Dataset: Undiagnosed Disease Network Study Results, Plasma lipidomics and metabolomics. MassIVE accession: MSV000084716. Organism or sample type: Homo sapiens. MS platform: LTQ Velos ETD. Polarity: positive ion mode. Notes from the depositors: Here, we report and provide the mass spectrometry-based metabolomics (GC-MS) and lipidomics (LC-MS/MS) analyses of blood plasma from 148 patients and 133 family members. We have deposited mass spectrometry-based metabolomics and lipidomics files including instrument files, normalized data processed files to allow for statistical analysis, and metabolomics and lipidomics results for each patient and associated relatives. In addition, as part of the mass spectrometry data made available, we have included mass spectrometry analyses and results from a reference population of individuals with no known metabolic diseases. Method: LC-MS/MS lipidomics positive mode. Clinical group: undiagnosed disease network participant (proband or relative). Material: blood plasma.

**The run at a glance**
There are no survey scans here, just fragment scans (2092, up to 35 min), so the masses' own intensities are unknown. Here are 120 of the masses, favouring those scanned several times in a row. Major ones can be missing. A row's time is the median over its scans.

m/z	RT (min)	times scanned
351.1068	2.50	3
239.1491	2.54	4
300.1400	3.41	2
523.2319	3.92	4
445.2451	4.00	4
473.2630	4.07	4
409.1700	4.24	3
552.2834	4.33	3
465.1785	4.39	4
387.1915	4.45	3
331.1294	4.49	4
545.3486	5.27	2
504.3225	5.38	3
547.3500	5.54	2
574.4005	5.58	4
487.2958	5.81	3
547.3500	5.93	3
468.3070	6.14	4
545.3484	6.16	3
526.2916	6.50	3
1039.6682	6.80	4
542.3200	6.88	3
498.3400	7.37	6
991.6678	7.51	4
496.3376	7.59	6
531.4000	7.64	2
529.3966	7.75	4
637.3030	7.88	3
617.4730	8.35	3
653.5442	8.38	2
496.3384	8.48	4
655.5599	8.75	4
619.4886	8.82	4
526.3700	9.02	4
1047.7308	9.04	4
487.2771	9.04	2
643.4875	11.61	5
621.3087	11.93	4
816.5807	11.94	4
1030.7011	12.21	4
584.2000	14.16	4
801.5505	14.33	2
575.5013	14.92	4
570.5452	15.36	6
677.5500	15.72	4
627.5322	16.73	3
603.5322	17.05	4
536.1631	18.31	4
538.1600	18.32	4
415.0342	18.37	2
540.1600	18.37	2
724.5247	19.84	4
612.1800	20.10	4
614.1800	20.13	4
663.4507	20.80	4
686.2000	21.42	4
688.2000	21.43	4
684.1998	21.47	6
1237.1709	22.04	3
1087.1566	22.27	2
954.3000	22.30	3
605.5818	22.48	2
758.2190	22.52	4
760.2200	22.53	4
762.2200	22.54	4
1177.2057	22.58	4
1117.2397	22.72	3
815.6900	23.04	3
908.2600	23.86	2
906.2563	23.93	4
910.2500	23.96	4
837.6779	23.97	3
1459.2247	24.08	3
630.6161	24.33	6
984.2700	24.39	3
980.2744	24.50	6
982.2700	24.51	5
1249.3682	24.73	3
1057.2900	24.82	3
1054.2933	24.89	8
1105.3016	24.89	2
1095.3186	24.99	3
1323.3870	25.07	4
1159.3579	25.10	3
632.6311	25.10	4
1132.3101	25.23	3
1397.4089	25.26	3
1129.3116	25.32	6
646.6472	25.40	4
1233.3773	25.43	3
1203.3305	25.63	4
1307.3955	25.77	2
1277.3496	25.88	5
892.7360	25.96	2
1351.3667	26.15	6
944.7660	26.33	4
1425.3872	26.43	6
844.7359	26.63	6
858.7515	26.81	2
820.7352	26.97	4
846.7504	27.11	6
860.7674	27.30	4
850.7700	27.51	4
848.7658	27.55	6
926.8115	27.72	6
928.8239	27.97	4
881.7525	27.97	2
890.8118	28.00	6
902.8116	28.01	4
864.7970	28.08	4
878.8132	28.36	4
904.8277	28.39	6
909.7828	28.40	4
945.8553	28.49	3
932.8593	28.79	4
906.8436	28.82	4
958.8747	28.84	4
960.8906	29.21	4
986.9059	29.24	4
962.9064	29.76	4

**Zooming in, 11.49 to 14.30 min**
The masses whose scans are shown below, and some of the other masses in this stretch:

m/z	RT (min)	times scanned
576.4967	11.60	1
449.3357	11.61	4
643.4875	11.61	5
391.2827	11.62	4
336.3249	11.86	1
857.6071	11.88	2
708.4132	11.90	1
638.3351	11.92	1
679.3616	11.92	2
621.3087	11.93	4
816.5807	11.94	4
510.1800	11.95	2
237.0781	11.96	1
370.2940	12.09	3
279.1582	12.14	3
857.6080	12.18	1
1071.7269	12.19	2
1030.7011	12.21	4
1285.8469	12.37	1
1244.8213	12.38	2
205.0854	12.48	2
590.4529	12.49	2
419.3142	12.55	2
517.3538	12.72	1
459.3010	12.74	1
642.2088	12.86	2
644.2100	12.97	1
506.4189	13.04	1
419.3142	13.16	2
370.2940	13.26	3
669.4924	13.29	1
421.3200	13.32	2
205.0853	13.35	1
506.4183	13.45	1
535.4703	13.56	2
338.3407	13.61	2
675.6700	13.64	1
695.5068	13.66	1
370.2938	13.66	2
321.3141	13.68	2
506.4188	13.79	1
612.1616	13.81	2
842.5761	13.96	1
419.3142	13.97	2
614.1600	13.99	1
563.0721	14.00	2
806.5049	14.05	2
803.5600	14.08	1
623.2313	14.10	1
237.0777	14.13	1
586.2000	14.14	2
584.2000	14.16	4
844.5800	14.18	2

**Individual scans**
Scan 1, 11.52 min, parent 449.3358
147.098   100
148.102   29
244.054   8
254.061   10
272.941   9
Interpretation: Ion formula probably C26H45N2O4+. This scan alone may not settle the call. Much of the strong signal is not assigned to this ion.

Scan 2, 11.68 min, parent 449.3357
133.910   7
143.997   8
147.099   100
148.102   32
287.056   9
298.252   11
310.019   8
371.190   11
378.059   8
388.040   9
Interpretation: Ion formula probably C26H45N2O4+. This scan alone may not settle the call. Much of the strong signal is not assigned to this ion.

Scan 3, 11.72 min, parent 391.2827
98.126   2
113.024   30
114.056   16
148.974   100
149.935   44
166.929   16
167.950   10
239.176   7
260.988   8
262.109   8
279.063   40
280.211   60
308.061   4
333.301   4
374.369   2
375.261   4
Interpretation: Ion formula probably C24H39O4+. This scan alone may not settle the call. Much of the strong signal is not assigned to this ion.

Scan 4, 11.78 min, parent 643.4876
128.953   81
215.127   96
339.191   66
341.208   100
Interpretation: Ion formula probably C38H68NaO6+. Estimated probability 0.59.
Fragment ions:
- 215.127 C11H19O4+

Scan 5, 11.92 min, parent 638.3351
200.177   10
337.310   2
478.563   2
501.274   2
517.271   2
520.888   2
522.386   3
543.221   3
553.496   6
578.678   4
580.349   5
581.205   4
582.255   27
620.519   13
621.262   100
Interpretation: Ion formula probably C33H54NO7P2+. This ion alone may not settle the call. Much of the strong signal is not assigned to this ion.

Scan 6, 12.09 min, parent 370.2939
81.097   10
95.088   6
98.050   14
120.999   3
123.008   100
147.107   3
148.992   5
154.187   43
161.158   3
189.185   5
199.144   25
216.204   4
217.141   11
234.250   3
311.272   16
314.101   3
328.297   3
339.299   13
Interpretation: Ion formula probably C21H40NO4+.

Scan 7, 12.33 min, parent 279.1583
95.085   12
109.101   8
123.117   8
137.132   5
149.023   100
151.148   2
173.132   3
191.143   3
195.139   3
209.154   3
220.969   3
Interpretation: [M+H]+ of C16H22O4; a weak lead is Dibutyl phthalate, CCCCOC(=O)c1ccccc1C(=O)OCCCC or something close to it. Estimated probability 0.50. Likely class: Benzene and substituted derivatives.
Fragment ions:
- 95.085 C7H11+
- 109.101 C8H13+
- 123.117 C9H15+
- 137.132 C10H17+
- 149.023 C8H5O3+

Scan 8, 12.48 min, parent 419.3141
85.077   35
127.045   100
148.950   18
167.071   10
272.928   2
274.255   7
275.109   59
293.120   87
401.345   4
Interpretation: The ion is C26H43O4+. This scan alone may not settle the call. Much of the strong signal is not assigned to this ion.

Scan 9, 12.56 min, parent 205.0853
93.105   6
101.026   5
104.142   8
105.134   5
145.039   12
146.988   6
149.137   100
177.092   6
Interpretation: The ion is C12H13O3+. This scan alone may not settle the call. Much of the strong signal is not assigned to this ion.

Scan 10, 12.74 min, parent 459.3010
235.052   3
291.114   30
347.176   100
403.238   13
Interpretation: Ion formula probably C28H44O3P+. Estimated probability 0.78. Likely class: Benzene and substituted derivatives.
Structure candidates for C28H43O3P [M+H]+, most likely first:
- bis(2,4-ditert-butylphenyl) hydrogen phosphite, CC(C)(C)c1ccc(OP(O)Oc2ccc(C(C)(C)C)cc2C(C)(C)C)c(C(C)(C)C)c1, p=0.45
- something else, p=0.55
Fragment ions:
- 291.114 C16H20O3P+
- 347.176 C20H28O3P+
- 403.238 C24H36O3P+ (C4H8 lost)

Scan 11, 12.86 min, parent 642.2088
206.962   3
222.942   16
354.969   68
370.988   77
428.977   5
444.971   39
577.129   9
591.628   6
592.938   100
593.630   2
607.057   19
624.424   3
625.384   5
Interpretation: Reads as siloxane background ion. This scan alone may not settle the call. Estimated probability 0.93.

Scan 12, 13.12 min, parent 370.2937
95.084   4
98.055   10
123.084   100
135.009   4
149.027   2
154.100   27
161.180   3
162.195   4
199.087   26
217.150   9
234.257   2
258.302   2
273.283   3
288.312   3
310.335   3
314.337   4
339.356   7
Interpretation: Ion formula probably C21H40NO4+. This scan alone may not settle the call. Much of the strong signal is not assigned to this ion.

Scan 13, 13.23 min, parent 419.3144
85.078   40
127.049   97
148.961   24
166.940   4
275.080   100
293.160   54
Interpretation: The ion is C26H43O4+. This scan alone may not settle the call. Much of the strong signal is not assigned to this ion.

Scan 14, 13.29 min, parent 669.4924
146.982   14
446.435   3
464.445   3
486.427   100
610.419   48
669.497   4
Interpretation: A weak lead: SM 30:1;O2, C35H71N2O6P, [M+Na]+. Estimated probability 0.54.
Fragment ions:
- 146.982 C2H5NaO4P+
- 610.419 C32H62NNaO6P+ (C3H9N lost)
- 669.497 C35H71N2NaO6P+ (precursor)

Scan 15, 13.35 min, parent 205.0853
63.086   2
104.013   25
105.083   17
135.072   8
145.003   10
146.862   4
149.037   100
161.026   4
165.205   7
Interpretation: Ion formula probably C12H13O3+. This scan alone may not settle the call. Much of the strong signal is not assigned to this ion.

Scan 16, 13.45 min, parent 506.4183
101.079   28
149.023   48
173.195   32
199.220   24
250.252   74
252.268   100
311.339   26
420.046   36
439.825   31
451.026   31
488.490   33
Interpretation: Ion formula probably C31H56NO4+.

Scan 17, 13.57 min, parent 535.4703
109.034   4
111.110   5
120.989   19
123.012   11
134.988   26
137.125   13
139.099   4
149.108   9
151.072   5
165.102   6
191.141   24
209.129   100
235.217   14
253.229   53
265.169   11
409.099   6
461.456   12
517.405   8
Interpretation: The ion is C34H63O4+. This scan alone may not settle the call. Much of the strong signal is not assigned to this ion.

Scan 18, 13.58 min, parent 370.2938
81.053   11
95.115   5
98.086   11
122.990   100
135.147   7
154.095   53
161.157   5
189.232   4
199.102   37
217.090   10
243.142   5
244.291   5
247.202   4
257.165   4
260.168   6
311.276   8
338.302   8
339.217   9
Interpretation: Ion formula probably C21H40NO4+. This scan alone may not settle the call. Much of the strong signal is not assigned to this ion.

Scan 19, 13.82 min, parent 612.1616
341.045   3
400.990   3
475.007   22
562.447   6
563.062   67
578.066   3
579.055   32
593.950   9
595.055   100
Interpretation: Reads as siloxane background ion. This scan alone may not settle the call. Estimated probability 0.93.

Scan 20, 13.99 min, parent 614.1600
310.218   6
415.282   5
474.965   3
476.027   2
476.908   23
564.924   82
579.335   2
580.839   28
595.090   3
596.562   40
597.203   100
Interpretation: Reads as siloxane background ion. This scan alone may not settle the call. Estimated probability 0.93.

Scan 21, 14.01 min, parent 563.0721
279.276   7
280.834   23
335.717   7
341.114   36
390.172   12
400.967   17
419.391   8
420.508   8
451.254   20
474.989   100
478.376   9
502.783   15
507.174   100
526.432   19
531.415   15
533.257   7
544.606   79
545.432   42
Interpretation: Reads as siloxane background ion. This scan alone may not settle the call. Estimated probability 0.93.

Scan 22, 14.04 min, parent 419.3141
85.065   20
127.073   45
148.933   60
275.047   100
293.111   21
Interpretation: Ion formula probably C26H43O4+. This scan alone may not settle the call. Much of the strong signal is not assigned to this ion.

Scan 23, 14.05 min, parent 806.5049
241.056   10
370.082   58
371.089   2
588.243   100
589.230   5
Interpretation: Ion formula probably C48H69N3NaO6+. This scan alone may not settle the call.

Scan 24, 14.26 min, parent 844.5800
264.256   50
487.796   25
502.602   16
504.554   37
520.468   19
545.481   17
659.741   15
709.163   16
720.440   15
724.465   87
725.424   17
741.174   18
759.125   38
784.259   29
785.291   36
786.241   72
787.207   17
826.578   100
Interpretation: Ion formula probably C49H83NO8P+. This scan alone may not settle the call.

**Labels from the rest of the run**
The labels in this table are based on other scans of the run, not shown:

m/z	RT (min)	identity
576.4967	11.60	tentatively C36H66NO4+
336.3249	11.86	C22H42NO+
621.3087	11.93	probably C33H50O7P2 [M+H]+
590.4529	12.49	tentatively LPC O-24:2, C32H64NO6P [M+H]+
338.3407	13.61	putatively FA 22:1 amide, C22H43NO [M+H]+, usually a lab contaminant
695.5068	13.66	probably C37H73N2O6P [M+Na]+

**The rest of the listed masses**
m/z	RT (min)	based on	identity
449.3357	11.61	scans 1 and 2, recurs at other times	tentatively C26H45N2O4+ (the spectrum may be mixed) (perhaps background, or a peak's tail)
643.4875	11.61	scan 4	tentatively C38H68NaO6+
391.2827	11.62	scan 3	tentatively C24H39O4+ (the spectrum may be mixed)
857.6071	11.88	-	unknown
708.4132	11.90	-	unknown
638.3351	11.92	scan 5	tentatively C33H54NO7P2+ (the spectrum may be mixed)
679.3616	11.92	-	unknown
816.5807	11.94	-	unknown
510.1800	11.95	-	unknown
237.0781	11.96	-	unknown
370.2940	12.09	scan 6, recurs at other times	tentatively C21H40NO4+ (perhaps background, or a peak's tail)
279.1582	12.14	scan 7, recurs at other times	tentatively Dibutyl phthalate or an isomer, C16H22O4 [M+H]+, usually a lab contaminant (perhaps background, or a peak's tail)
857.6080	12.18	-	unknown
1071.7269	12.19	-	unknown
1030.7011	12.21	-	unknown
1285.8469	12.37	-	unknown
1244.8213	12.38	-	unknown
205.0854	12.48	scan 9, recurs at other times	probably C12H13O3+ (the spectrum may be mixed) (perhaps background, or a peak's tail)
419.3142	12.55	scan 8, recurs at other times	probably C26H43O4+ (the spectrum may be mixed) (perhaps background, or a peak's tail)
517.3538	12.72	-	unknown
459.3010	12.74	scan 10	tentatively C28H44O3P+
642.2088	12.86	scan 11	probably a siloxane background ion
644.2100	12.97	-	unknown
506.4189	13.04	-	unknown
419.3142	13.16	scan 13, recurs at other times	probably C26H43O4+ (the spectrum may be mixed) (perhaps background, or a peak's tail)
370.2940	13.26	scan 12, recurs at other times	tentatively C21H40NO4+ (the spectrum may be mixed) (perhaps background, or a peak's tail)
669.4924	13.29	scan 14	tentatively SM 30:1;O2, C35H71N2O6P [M+Na]+
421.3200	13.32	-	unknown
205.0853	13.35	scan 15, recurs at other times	tentatively C12H13O3+ (the spectrum may be mixed) (perhaps background, or a peak's tail)
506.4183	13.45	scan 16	tentatively C31H56NO4+
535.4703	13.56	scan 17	probably C34H63O4+ (the spectrum may be mixed)
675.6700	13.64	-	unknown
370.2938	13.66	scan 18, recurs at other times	tentatively C21H40NO4+ (the spectrum may be mixed) (perhaps background, or a peak's tail)
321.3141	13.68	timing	probably [M+H-NH3]+ of the molecule that gives 338.3407 (putatively FA 22:1 amide), usually a lab contaminant
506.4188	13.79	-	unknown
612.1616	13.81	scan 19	probably a siloxane background ion
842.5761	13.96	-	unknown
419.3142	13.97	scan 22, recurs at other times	tentatively C26H43O4+ (the spectrum may be mixed) (perhaps background, or a peak's tail)
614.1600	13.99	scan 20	probably a siloxane background ion
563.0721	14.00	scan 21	probably a siloxane background ion
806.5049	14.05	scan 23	tentatively C48H69N3NaO6+
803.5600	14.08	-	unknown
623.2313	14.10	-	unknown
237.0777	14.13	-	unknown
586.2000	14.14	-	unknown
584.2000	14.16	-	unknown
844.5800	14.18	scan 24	tentatively C49H83NO8P+

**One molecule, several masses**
- At 13.61 min, 2 masses probably come from one molecule, putatively FA 22:1 amide (C22H43NO), usually a lab contaminant: 338.3407 [M+H]+ and 321.3141 [M+H-NH3]+.